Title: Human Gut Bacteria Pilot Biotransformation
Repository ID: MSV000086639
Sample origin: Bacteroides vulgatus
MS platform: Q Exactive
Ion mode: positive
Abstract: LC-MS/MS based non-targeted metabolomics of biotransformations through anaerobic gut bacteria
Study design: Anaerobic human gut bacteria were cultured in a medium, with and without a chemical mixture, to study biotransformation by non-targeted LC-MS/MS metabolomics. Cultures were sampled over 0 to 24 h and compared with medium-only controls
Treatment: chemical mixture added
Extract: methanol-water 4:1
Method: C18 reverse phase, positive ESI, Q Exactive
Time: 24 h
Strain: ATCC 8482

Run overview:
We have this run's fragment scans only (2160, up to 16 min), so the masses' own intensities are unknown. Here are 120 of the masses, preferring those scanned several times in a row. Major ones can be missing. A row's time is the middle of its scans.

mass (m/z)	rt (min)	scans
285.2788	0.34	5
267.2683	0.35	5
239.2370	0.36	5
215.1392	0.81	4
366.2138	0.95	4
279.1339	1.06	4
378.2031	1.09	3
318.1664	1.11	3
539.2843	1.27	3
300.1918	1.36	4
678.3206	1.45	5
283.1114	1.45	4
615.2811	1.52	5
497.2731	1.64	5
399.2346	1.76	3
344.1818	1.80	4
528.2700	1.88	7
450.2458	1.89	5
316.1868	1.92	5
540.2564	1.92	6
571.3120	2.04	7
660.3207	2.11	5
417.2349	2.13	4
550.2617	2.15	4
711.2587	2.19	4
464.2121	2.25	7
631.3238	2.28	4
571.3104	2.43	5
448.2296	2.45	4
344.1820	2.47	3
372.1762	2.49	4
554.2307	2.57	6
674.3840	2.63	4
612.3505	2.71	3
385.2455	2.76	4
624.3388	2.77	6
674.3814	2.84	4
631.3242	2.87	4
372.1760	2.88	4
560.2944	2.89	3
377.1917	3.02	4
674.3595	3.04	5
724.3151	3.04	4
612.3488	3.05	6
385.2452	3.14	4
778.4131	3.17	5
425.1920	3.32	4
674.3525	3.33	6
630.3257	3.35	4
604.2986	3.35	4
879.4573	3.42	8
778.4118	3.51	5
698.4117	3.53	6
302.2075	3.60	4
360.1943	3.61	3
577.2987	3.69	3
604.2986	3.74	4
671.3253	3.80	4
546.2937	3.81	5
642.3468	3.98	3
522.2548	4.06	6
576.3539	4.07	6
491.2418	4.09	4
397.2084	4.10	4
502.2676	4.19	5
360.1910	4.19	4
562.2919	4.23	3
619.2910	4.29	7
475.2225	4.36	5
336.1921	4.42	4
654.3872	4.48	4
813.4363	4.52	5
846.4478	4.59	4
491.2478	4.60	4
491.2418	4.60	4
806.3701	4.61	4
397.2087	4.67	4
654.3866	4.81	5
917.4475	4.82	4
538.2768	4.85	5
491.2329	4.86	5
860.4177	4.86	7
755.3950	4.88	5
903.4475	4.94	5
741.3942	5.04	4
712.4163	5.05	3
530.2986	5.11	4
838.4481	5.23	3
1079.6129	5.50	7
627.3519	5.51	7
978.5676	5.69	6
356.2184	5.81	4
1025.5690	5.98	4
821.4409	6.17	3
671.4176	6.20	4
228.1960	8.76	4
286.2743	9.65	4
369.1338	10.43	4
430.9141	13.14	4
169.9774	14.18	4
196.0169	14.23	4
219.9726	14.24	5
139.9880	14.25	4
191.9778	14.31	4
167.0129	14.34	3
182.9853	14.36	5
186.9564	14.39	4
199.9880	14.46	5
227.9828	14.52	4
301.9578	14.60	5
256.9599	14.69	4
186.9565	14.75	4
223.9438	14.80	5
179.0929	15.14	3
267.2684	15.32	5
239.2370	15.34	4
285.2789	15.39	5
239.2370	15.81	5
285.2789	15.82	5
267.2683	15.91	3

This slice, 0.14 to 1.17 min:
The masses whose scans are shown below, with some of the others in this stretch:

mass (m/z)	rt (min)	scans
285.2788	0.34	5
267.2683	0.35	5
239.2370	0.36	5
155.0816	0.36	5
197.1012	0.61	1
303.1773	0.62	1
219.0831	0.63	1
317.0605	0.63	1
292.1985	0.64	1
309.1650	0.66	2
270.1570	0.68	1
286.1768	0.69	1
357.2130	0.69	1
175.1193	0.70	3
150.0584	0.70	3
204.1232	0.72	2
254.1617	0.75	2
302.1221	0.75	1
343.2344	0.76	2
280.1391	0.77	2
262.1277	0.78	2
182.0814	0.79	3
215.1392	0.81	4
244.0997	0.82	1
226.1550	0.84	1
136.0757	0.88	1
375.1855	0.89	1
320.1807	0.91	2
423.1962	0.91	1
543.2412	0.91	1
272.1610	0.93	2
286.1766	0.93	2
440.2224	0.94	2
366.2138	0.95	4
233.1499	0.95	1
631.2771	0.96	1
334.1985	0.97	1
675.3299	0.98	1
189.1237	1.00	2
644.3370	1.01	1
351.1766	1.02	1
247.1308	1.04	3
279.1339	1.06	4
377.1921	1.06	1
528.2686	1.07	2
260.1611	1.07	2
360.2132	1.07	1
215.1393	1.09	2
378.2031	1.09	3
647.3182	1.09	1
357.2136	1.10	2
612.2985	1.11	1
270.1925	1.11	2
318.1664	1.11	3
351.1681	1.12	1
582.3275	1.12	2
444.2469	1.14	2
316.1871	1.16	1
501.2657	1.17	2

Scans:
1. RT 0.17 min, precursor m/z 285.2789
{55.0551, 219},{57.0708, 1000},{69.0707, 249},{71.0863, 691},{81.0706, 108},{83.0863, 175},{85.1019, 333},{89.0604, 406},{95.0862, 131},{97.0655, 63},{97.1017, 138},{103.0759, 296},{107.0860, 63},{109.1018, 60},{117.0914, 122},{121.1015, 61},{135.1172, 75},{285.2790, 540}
[M+H]+ of C18H36O2; probably stearic acid, CCCCCCCCCCCCCCCCCC(=O)O or a near isomer. Estimated probability 0.82. Class: Fatty Acyls.
Structure candidates for C18H36O2 [M+H]+, most likely first:
  stearic acid, CCCCCCCCCCCCCCCCCC(=O)O, p=0.26
  ethyl hexadecanoate, CCCCCCCCCCCCCCCC(=O)OCC, p=0.06
  other, p=0.68
Fragment ions:
  m/z 55.0551 C4H7+
  m/z 57.0708 C4H9+
  m/z 69.0707 C5H9+
  m/z 71.0863 C5H11+
  m/z 81.0706 C6H9+
  m/z 83.0863 C6H11+
  m/z 85.1019 C6H13+
  m/z 95.0862 C7H11+
  m/z 97.0655 C6H9O+
  m/z 97.1017 C7H13+
  m/z 103.0759 C5H11O2+
  m/z 107.0860 C8H11+
  m/z 109.1018 C8H13+
  m/z 117.0914 C6H13O2+
  m/z 121.1015 C9H13+
  m/z 135.1172 C10H15+
  m/z 285.2790 precursor

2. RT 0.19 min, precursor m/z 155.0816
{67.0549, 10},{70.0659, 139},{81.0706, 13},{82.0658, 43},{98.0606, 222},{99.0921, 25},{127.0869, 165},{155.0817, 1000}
[M+H]+ of C7H10N2O2; probably Cyclo-prolylglycine, O=C1NCC(=O)N2CCCC12 or a near isomer. Estimated probability 0.75.
Structure candidates for C7H10N2O2 [M+H]+, most likely first:
  Cyclo-prolylglycine, O=C1NCC(=O)N2CCCC12, p=0.46
  other, p=0.54
Fragment ions:
  m/z 67.0549 C5H7+
  m/z 70.0659 C4H8N+
  m/z 81.0706 C6H9+
  m/z 82.0658 C5H8N+
  m/z 98.0606 C5H8NO+
  m/z 99.0921 C5H11N2+
  m/z 127.0869 C6H11N2O+
  m/z 155.0817 precursor

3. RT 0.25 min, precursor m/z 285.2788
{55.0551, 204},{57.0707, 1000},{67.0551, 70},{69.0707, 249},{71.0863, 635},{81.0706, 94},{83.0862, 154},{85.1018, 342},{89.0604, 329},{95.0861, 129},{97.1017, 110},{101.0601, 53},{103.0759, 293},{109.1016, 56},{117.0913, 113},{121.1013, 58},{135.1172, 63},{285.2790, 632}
[M+H]+ of C18H36O2; probably stearic acid, CCCCCCCCCCCCCCCCCC(=O)O or a near isomer. Estimated probability 0.82.
Structure candidates for C18H36O2 [M+H]+, most likely first:
  stearic acid, CCCCCCCCCCCCCCCCCC(=O)O, p=0.26
  ethyl hexadecanoate, CCCCCCCCCCCCCCCC(=O)OCC, p=0.06
  other, p=0.68
Fragment ions:
  m/z 55.0551 C4H7+
  m/z 57.0707 C4H9+
  m/z 67.0551 C5H7+
  m/z 69.0707 C5H9+
  m/z 71.0863 C5H11+
  m/z 81.0706 C6H9+
  m/z 83.0862 C6H11+
  m/z 85.1018 C6H13+
  m/z 95.0861 C7H11+
  m/z 97.1017 C7H13+
  m/z 101.0601 C5H9O2+
  m/z 103.0759 C5H11O2+
  m/z 109.1016 C8H13+
  m/z 117.0913 C6H13O2+
  m/z 121.1013 C9H13+
  m/z 135.1172 C10H15+
  m/z 285.2790 precursor

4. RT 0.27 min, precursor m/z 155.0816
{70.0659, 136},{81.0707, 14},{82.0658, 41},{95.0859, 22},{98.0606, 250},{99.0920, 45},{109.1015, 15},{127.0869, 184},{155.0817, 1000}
[M+H]+ of C7H10N2O2; probably Cyclo-prolylglycine, O=C1NCC(=O)N2CCCC12 or a near isomer. Estimated probability 0.75. Class: Carboxylic acids and derivatives.
Structure candidates for C7H10N2O2 [M+H]+, most likely first:
  Cyclo-prolylglycine, O=C1NCC(=O)N2CCCC12, p=0.46
  other, p=0.54
Fragment ions:
  m/z 70.0659 C4H8N+
  m/z 81.0707 C6H9+
  m/z 82.0658 C5H8N+
  m/z 98.0606 C5H8NO+
  m/z 99.0920 C5H11N2+
  m/z 127.0869 C6H11N2O+
  m/z 155.0817 precursor

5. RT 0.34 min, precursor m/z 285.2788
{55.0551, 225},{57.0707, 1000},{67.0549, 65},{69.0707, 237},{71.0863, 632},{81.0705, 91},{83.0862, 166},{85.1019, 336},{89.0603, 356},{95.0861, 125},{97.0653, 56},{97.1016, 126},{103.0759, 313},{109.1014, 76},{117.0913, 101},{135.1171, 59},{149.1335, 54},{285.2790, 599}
[M+H]+ of C18H36O2; probably stearic acid, CCCCCCCCCCCCCCCCCC(=O)O or a near isomer. Estimated probability 0.82.
Structure candidates for C18H36O2 [M+H]+, most likely first:
  stearic acid, CCCCCCCCCCCCCCCCCC(=O)O, p=0.26
  ethyl hexadecanoate, CCCCCCCCCCCCCCCC(=O)OCC, p=0.06
  other, p=0.68
Fragment ions:
  m/z 55.0551 C4H7+
  m/z 57.0707 C4H9+
  m/z 67.0549 C5H7+
  m/z 69.0707 C5H9+
  m/z 71.0863 C5H11+
  m/z 81.0705 C6H9+
  m/z 83.0862 C6H11+
  m/z 85.1019 C6H13+
  m/z 95.0861 C7H11+
  m/z 97.0653 C6H9O+
  m/z 97.1016 C7H13+
  m/z 103.0759 C5H11O2+
  m/z 109.1014 C8H13+
  m/z 117.0913 C6H13O2+
  m/z 135.1171 C10H15+
  m/z 149.1335 C11H17+
  m/z 285.2790 precursor

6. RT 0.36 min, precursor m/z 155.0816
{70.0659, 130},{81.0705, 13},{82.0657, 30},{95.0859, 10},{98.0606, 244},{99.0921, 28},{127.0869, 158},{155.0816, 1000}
[M+H]+ of C7H10N2O2; probably Cyclo-prolylglycine, O=C1NCC(=O)N2CCCC12 or a near isomer. Estimated probability 0.74.
Structure candidates for C7H10N2O2 [M+H]+, most likely first:
  Cyclo-prolylglycine, O=C1NCC(=O)N2CCCC12, p=0.46
  other, p=0.54
Fragment ions:
  m/z 70.0659 C4H8N+
  m/z 81.0705 C6H9+
  m/z 82.0657 C5H8N+
  m/z 98.0606 C5H8NO+
  m/z 99.0921 C5H11N2+
  m/z 127.0869 C6H11N2O+
  m/z 155.0816 precursor

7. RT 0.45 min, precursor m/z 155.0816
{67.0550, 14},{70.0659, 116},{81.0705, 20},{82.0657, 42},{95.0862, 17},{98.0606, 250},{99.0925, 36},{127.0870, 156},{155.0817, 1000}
[M+H]+ of C7H10N2O2; probably Cyclo-prolylglycine, O=C1NCC(=O)N2CCCC12 or a near isomer. Estimated probability 0.74.
Structure candidates for C7H10N2O2 [M+H]+, most likely first:
  Cyclo-prolylglycine, O=C1NCC(=O)N2CCCC12, p=0.46
  other, p=0.54
Fragment ions:
  m/z 67.0550 C5H7+
  m/z 70.0659 C4H8N+
  m/z 81.0705 C6H9+
  m/z 82.0657 C5H8N+
  m/z 98.0606 C5H8NO+
  m/z 99.0925 C5H11N2+
  m/z 127.0870 C6H11N2O+
  m/z 155.0817 precursor

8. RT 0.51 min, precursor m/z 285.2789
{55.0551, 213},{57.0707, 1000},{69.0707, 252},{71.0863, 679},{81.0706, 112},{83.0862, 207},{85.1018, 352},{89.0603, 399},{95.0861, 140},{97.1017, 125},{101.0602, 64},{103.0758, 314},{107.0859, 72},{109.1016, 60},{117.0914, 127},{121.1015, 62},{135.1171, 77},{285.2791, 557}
[M+H]+ of C18H36O2; probably stearic acid, CCCCCCCCCCCCCCCCCC(=O)O or a near isomer. Estimated probability 0.82.
Structure candidates for C18H36O2 [M+H]+, most likely first:
  stearic acid, CCCCCCCCCCCCCCCCCC(=O)O, p=0.26
  ethyl hexadecanoate, CCCCCCCCCCCCCCCC(=O)OCC, p=0.06
  other, p=0.68
Fragment ions:
  m/z 55.0551 C4H7+
  m/z 57.0707 C4H9+
  m/z 69.0707 C5H9+
  m/z 71.0863 C5H11+
  m/z 81.0706 C6H9+
  m/z 83.0862 C6H11+
  m/z 85.1018 C6H13+
  m/z 95.0861 C7H11+
  m/z 97.1017 C7H13+
  m/z 101.0602 C5H9O2+
  m/z 103.0758 C5H11O2+
  m/z 107.0859 C8H11+
  m/z 109.1016 C8H13+
  m/z 117.0914 C6H13O2+
  m/z 121.1015 C9H13+
  m/z 135.1171 C10H15+
  m/z 285.2791 precursor

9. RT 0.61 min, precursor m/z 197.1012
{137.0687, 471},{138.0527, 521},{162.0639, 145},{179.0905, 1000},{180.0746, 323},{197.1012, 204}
Putatively Arginine (C6H14N4O2, [M+Na]+): N=C(N)NCCCC(N)C(=O)O A positional isomer or stereoisomer could give the same spectrum.
Fragment ions:
  m/z 137.0687 C5H10N2NaO+
  m/z 138.0527 C5H9NNaO2+
  m/z 179.0905 C6H12N4NaO+
  m/z 180.0746 C6H11N3NaO2+
  m/z 197.1012 precursor

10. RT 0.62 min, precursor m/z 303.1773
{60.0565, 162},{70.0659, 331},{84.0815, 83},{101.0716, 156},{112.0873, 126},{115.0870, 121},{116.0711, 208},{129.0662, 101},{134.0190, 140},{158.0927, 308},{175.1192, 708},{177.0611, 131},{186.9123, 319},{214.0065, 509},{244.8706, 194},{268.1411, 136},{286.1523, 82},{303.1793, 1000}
Neutral losses: H2O + NH3 to 268.1411. Low-mass fragments fit 158.0927 C6H12N3O2+, 112.0873 C5H10N3+, 101.0716 C4H9N2O+, 84.0815 C5H10N+.

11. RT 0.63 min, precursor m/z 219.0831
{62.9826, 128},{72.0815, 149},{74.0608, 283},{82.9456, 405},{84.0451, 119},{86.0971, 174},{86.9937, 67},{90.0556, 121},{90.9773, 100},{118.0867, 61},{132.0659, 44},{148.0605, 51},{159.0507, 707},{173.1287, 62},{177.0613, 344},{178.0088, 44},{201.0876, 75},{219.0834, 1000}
Elutes with scan 9, and together they fit one molecule, C6H14N4O2, as [M+Na]+ there and [M+2Na-H]+ here. Without that clue: Not annotated.

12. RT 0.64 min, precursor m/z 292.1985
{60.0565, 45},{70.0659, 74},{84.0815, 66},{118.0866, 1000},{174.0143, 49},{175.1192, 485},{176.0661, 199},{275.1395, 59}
Low-mass fragments fit 118.0866 C5H12NO2+, 84.0815 C5H10N+.

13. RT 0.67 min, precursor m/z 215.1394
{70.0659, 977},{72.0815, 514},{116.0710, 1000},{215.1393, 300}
[M+H]+ of C10H18N2O3; probably Valylproline, CC(C)C(N)C(=O)N1CCCC1C(=O)O or a near isomer. Estimated probability 0.75.
Fragment ions:
  m/z 70.0659 C4H8N+
  m/z 72.0815 C4H10N+
  m/z 116.0710 C5H10NO2+
  m/z 215.1393 precursor

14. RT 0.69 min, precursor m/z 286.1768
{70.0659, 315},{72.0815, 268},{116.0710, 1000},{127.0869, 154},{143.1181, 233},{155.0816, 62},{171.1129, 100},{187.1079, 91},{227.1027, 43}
[M+H]+ of C13H23N3O4; a weak lead is Ala-Val-Pro, CC(N)C(=O)NC(C(=O)N1CCCC1C(=O)O)C(C)C or something close to it. Estimated probability 0.50. Class: Carboxylic acids and derivatives.
Fragment ions:
  m/z 70.0659 C4H8N+
  m/z 72.0815 C4H10N+
  m/z 116.0710 C5H10NO2+
  m/z 127.0869 C6H11N2O+
  m/z 143.1181 C7H15N2O+
  m/z 155.0816 C7H11N2O2+
  m/z 171.1129 C8H15N2O2+
  m/z 187.1079 C8H15N2O3+
  m/z 227.1027 C10H15N2O4+

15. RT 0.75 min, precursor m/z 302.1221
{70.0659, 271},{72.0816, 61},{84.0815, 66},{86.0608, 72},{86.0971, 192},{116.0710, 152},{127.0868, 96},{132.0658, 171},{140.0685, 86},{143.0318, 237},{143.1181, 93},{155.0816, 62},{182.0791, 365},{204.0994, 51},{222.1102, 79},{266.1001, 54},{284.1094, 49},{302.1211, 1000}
[M+Na]+ of C11H21NO7; a weak lead is CC(C)C(NC(C=O)C(O)C(O)C(O)CO)C(=O)O or something close to it. Estimated probability 0.58.
Structure candidates for C11H21NO7 [M+Na]+, most likely first:
  CC(C)C(NC(C=O)C(O)C(O)C(O)CO)C(=O)O, p=0.31
  CC(C)C(NC1OC(CO)C(O)C(O)C1O)C(=O)O, p=0.04
  other, p=0.65
Fragment ions:
  m/z 70.0659 C4H8N+
  m/z 72.0816 C4H10N+
  m/z 84.0815 C5H10N+
  m/z 86.0608 C4H8NO+
  m/z 86.0971 C5H12N+
  m/z 116.0710 C5H10NO2+
  m/z 132.0658 C5H10NO3+
  m/z 140.0685 C5H11NNaO2+
  m/z 143.0318 C4H8NaO4+
  m/z 182.0791 C7H13NNaO3+
  m/z 222.1102 C10H17NNaO3+
  m/z 302.1211 precursor

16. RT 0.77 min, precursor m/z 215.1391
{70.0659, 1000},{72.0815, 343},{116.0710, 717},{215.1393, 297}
[M+H]+ of C10H18N2O3; probably Valylproline, CC(C)C(N)C(=O)N1CCCC1C(=O)O or a near isomer. Estimated probability 0.74. Class: Carboxylic acids and derivatives.
Fragment ions:
  m/z 70.0659 C4H8N+
  m/z 72.0815 C4H10N+
  m/z 116.0710 C5H10NO2+
  m/z 215.1393 precursor

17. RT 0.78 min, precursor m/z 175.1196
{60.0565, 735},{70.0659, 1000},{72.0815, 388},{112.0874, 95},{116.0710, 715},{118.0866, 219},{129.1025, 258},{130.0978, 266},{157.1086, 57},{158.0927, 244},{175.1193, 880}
Likely Arginine, NC(N)=NCCCC(N)C(=O)O (C6H14N4O2, [M+H]+). Estimated probability 0.83.
Structure candidates for C6H14N4O2 [M+H]+, most likely first:
  Arginine, NC(N)=NCCCC(N)C(=O)O, p=0.83
  other, p=0.17
Fragment ions:
  m/z 70.0659 C4H8N+
  m/z 72.0815 C4H10N+
  m/z 112.0874 C5H10N3+
  m/z 116.0710 C5H10NO2+
  m/z 118.0866 C5H12NO2+
  m/z 130.0978 C5H12N3O+
  m/z 157.1086 C6H13N4O+
  m/z 158.0927 C6H12N3O2+
  m/z 175.1193 precursor

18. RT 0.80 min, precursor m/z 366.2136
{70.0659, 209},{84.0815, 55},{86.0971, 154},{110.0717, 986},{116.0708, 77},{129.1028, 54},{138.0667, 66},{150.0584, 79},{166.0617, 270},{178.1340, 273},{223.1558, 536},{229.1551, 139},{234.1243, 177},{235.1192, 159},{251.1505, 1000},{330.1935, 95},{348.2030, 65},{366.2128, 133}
Likely formula C17H27N5O4 ([M+H]+, ion C17H28N5O4+). Estimated probability 0.97. Class: Carboxylic acids and derivatives.
Structure candidates for C17H27N5O4 [M+H]+, most likely first:
  CCC(C)C(NC(=O)C(N)Cc1cnc[nH]1)C(=O)N1CCCC1C(=O)O, p=0.17
  CC(C)CC(NC(=O)C(N)Cc1cnc[nH]1)C(=O)N1CCCC1C(=O)O, p=0.16
  other, p=0.67
Fragment ions:
  m/z 70.0659 C4H8N+
  m/z 84.0815 C5H10N+
  m/z 86.0971 C5H12N+
  m/z 110.0717 C5H8N3+
  m/z 116.0708 C5H10NO2+
  m/z 129.1028 C6H13N2O+
  m/z 138.0667 C6H8N3O+
  m/z 166.0617 C7H8N3O2+
  m/z 178.1340 C10H16N3+
  m/z 223.1558 C11H19N4O+
  m/z 229.1551 C11H21N2O3+
  m/z 234.1243 C12H16N3O2+
  m/z 235.1192 C11H15N4O2+
  m/z 251.1505 C12H19N4O2+
  m/z 330.1935 C17H24N5O2+
  m/z 348.2030 C17H26N5O3+
  m/z 366.2128 precursor

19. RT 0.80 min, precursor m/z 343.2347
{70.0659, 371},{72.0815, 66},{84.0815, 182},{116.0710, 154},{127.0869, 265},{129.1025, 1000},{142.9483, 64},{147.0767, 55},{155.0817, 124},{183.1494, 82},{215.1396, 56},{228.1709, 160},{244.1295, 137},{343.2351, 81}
[M+H]+ of C16H30N4O4; a weak lead is Lys-Val-Pro, CC(C)C(NC(=O)C(N)CCCCN)C(=O)N1CCCC1C(=O)O or something close to it. Estimated probability 0.69.
Fragment ions:
  m/z 70.0659 C4H8N+
  m/z 72.0815 C4H10N+
  m/z 84.0815 C5H10N+
  m/z 116.0710 C5H10NO2+
  m/z 127.0869 C6H11N2O+
  m/z 129.1025 C6H13N2O+
  m/z 147.0767 C5H11N2O3+
  m/z 155.0817 C7H11N2O2+
  m/z 183.1494 C10H19N2O+
  m/z 215.1396 C10H19N2O3+
  m/z 228.1709 C11H22N3O2+
  m/z 244.1295 C10H18N3O4+
  m/z 343.2351 precursor

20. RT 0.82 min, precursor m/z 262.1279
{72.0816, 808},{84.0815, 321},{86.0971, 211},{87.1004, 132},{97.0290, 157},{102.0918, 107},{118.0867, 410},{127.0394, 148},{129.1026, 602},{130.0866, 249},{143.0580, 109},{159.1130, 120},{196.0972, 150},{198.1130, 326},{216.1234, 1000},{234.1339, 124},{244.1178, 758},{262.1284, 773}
Likely formula C11H19NO6 ([M+H]+, ion C11H20NO6+). This scan alone may not settle the call. Estimated probability 0.76.
Fragment ions:
  m/z 72.0816 C4H10N+
  m/z 84.0815 C5H10N+
  m/z 86.0971 C5H12N+
  m/z 97.0290 C5H5O2+
  m/z 102.0918 C5H12NO+
  m/z 118.0867 C5H12NO2+
  m/z 127.0394 C6H7O3+
  m/z 130.0866 C6H12NO2+
  m/z 196.0972 C10H14NO3+
  m/z 198.1130 C10H16NO3+
  m/z 216.1234 C10H18NO4+
  m/z 234.1339 C10H20NO5+
  m/z 244.1178 C11H18NO5+
  m/z 262.1284 precursor

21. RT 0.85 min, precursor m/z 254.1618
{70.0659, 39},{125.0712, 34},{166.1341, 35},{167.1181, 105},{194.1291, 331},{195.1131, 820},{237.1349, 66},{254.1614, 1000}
[M+H]+ of C11H19N5O2; a weak lead is Verpacamide A, NC(N)=NCCCC1NC(=O)C2CCCN2C1=O or something close to it. Estimated probability 0.60.
Fragment ions:
  m/z 70.0659 C4H8N+
  m/z 125.0712 C6H9N2O+
  m/z 166.1341 C9H16N3+
  m/z 167.1181 C9H15N2O+
  m/z 194.1291 C10H16N3O+
  m/z 195.1131 C10H15N2O2+
  m/z 237.1349 C11H17N4O2+
  m/z 254.1614 precursor

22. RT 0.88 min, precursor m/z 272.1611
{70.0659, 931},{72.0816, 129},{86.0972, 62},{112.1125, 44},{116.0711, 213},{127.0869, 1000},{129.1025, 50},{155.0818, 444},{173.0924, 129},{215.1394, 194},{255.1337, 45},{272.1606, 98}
[M+H]+ of C12H21N3O4; a weak lead is Gly-Pro-Val, CC(C)C(NC(=O)C1CCCN1C(=O)CN)C(=O)O or something close to it. Estimated probability 0.58.
Fragment ions:
  m/z 70.0659 C4H8N+
  m/z 72.0816 C4H10N+
  m/z 86.0972 C5H12N+
  m/z 112.1125 C7H14N+
  m/z 116.0711 C5H10NO2+
  m/z 127.0869 C6H11N2O+
  m/z 129.1025 C6H13N2O+
  m/z 155.0818 C7H11N2O2+
  m/z 173.0924 C7H13N2O3+
  m/z 215.1394 C10H19N2O3+
  m/z 255.1337 C12H19N2O4+
  m/z 272.1606 precursor

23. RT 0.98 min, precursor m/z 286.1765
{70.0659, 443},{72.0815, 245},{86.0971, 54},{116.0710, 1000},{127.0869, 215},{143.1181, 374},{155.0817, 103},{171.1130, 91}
[M+H]+ of C13H23N3O4; a weak lead is Ala-Val-Pro, CC(N)C(=O)NC(C(=O)N1CCCC1C(=O)O)C(C)C or something close to it. Estimated probability 0.51.
Fragment ions:
  m/z 70.0659 C4H8N+
  m/z 72.0815 C4H10N+
  m/z 86.0971 C5H12N+
  m/z 116.0710 C5H10NO2+
  m/z 127.0869 C6H11N2O+
  m/z 143.1181 C7H15N2O+
  m/z 155.0817 C7H11N2O2+
  m/z 171.1130 C8H15N2O2+

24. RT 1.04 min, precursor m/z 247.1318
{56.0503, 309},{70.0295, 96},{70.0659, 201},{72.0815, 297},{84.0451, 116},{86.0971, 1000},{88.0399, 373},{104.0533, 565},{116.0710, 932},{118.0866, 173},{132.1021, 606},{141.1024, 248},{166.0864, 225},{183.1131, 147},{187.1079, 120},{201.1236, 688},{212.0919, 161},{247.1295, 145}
[M+H]+ of C10H18N2O5; a weak lead is aspartylleucine, CC(C)CC(NC(=O)C(N)CC(=O)O)C(=O)O or something close to it. Estimated probability 0.59. Class: Carboxylic acids and derivatives.
Fragment ions:
  m/z 56.0503 C3H6N+
  m/z 70.0295 C3H4NO+
  m/z 70.0659 C4H8N+
  m/z 72.0815 C4H10N+
  m/z 84.0451 C4H6NO+
  m/z 86.0971 C5H12N+
  m/z 88.0399 C3H6NO2+
  m/z 116.0710 C5H10NO2+
  m/z 118.0866 C5H12NO2+
  m/z 132.1021 C6H14NO2+
  m/z 141.1024 C7H13N2O+
  m/z 166.0864 C9H12NO2+
  m/z 183.1131 C9H15N2O2+
  m/z 187.1079 C8H15N2O3+
  m/z 201.1236 C9H17N2O3+
  m/z 212.0919 C10H14NO4+
  m/z 247.1295 precursor

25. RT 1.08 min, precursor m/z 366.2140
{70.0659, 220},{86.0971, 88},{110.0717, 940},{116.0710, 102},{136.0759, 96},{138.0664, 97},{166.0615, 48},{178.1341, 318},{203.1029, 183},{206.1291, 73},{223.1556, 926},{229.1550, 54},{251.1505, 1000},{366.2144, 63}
Likely formula C17H27N5O4 ([M+H]+, ion C17H28N5O4+). Estimated probability 1.00.
Structure candidates for C17H27N5O4 [M+H]+, most likely first:
  CCC(C)C(NC(=O)C(N)Cc1cnc[nH]1)C(=O)N1CCCC1C(=O)O, p=0.17
  CC(C)CC(NC(=O)C(N)Cc1cnc[nH]1)C(=O)N1CCCC1C(=O)O, p=0.16
  other, p=0.67
Fragment ions:
  m/z 70.0659 C4H8N+
  m/z 86.0971 C5H12N+
  m/z 110.0717 C5H8N3+
  m/z 116.0710 C5H10NO2+
  m/z 136.0759 C8H10NO+
  m/z 138.0664 C6H8N3O+
  m/z 166.0615 C7H8N3O2+
  m/z 178.1341 C10H16N3+
  m/z 203.1029 C8H15N2O4+
  m/z 206.1291 C11H16N3O+
  m/z 223.1556 C11H19N4O+
  m/z 229.1550 C11H21N2O3+
  m/z 251.1505 C12H19N4O2+
  m/z 366.2144 precursor

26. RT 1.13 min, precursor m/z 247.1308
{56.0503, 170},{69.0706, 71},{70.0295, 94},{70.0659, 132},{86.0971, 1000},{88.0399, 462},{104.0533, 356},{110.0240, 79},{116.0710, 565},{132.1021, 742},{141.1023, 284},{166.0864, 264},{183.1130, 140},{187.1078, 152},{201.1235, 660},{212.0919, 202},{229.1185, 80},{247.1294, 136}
Low-mass fragments fit 141.1023 C7H13N2O+, 132.1021 C6H14NO2+, 116.0710 C5H10NO2+, 88.0399 C3H6NO2+, 86.0971 C5H12N+, 70.0659 C4H8N+, 70.0295 C3H4NO+, 69.0706 C5H9+. Often a marker: 86.0971 (leucine or isoleucine immonium); isomers are possible.

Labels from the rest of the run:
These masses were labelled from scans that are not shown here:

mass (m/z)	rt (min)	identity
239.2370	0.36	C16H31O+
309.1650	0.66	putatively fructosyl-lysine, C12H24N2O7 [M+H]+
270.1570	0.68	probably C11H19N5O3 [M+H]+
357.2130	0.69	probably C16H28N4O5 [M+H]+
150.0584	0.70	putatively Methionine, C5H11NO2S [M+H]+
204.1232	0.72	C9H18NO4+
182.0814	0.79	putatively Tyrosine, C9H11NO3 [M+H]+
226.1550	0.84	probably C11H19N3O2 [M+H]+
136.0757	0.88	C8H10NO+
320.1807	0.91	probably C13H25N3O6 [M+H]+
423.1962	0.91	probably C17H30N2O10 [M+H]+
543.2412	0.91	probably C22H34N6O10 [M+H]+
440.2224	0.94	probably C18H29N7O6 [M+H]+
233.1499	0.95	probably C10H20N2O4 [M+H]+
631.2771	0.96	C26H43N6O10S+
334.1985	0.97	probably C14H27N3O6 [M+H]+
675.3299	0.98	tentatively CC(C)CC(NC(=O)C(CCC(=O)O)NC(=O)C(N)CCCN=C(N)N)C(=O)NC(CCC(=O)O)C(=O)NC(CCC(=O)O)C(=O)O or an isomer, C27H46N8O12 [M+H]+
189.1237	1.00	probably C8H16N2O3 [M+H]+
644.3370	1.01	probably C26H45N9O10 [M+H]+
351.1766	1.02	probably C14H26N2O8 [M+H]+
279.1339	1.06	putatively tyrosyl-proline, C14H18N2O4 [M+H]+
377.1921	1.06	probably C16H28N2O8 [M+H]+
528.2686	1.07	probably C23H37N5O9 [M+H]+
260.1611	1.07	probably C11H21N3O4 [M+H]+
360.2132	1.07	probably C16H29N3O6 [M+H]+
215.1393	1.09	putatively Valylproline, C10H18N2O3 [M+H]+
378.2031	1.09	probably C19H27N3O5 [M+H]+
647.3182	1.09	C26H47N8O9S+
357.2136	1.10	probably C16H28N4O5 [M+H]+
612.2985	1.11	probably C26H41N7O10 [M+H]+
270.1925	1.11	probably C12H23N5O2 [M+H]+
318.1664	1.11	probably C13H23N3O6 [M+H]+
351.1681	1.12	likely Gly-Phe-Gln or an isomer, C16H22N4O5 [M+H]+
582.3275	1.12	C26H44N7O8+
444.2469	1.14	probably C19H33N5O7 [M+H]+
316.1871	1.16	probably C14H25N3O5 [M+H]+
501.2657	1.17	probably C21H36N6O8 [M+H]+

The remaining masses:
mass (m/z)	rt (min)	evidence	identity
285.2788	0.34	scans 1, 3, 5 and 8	likely stearic acid or an isomer, C18H36O2 [M+H]+
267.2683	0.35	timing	probably [M+H-H2O]+ of the molecule that gives 285.2788 (likely stearic acid or an isomer)
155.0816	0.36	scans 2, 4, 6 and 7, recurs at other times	likely Cyclo-prolylglycine or an isomer, C7H10N2O2 [M+H]+ (perhaps background, or a peak's tail)
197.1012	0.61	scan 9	putatively Arginine, C6H14N4O2 [M+Na]+
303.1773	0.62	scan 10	unknown
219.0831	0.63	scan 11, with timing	probably [M+2Na-H]+ of the molecule that gives 197.1012 (putatively Arginine)
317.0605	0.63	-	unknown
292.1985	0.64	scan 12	unknown
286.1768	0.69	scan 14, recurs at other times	tentatively Ala-Val-Pro or an isomer, C13H23N3O4 [M+H]+ (perhaps background, or a peak's tail)
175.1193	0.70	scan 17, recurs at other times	likely Arginine, C6H14N4O2 [M+H]+ (perhaps background, or a peak's tail)
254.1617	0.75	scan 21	tentatively Verpacamide A or an isomer, C11H19N5O2 [M+H]+
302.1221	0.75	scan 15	tentatively CC(C)C(NC(C=O)C(O)C(O)C(O)CO)C(=O)O or an isomer, C11H21NO7 [M+Na]+
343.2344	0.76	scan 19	tentatively Lys-Val-Pro or an isomer, C16H30N4O4 [M+H]+
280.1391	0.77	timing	probably [M+H]+ of the molecule that gives 302.1221 (tentatively CC(C)C(NC(C=O)C(O)C(O)C(O)CO)C(=O)O or an isomer)
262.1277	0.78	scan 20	probably C11H19NO6 [M+H]+
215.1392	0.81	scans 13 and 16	likely Valylproline or an isomer, C10H18N2O3 [M+H]+
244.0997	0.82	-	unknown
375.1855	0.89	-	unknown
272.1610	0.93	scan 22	tentatively Gly-Pro-Val or an isomer, C12H21N3O4 [M+H]+
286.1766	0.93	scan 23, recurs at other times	tentatively Ala-Val-Pro or an isomer, C13H23N3O4 [M+H]+ (perhaps background, or a peak's tail)
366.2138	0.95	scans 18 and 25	probably C17H27N5O4 [M+H]+
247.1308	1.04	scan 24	tentatively aspartylleucine or an isomer, C10H18N2O5 [M+H]+

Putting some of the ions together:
- At 0.34 min, 2 masses probably come from one molecule, likely stearic acid or an isomer (C18H36O2): 285.2788 [M+H]+ and 267.2683 [M+H-H2O]+.
- At 0.61 min, 2 masses probably come from one molecule, putatively Arginine (C6H14N4O2): 197.1012 [M+Na]+ and 219.0831 [M+2Na-H]+.
- At 0.75 min, 2 masses probably come from one molecule, tentatively CC(C)C(NC(C=O)C(O)C(O)C(O)CO)C(=O)O or an isomer (C11H21NO7): 302.1221 [M+Na]+ and 280.1391 [M+H]+.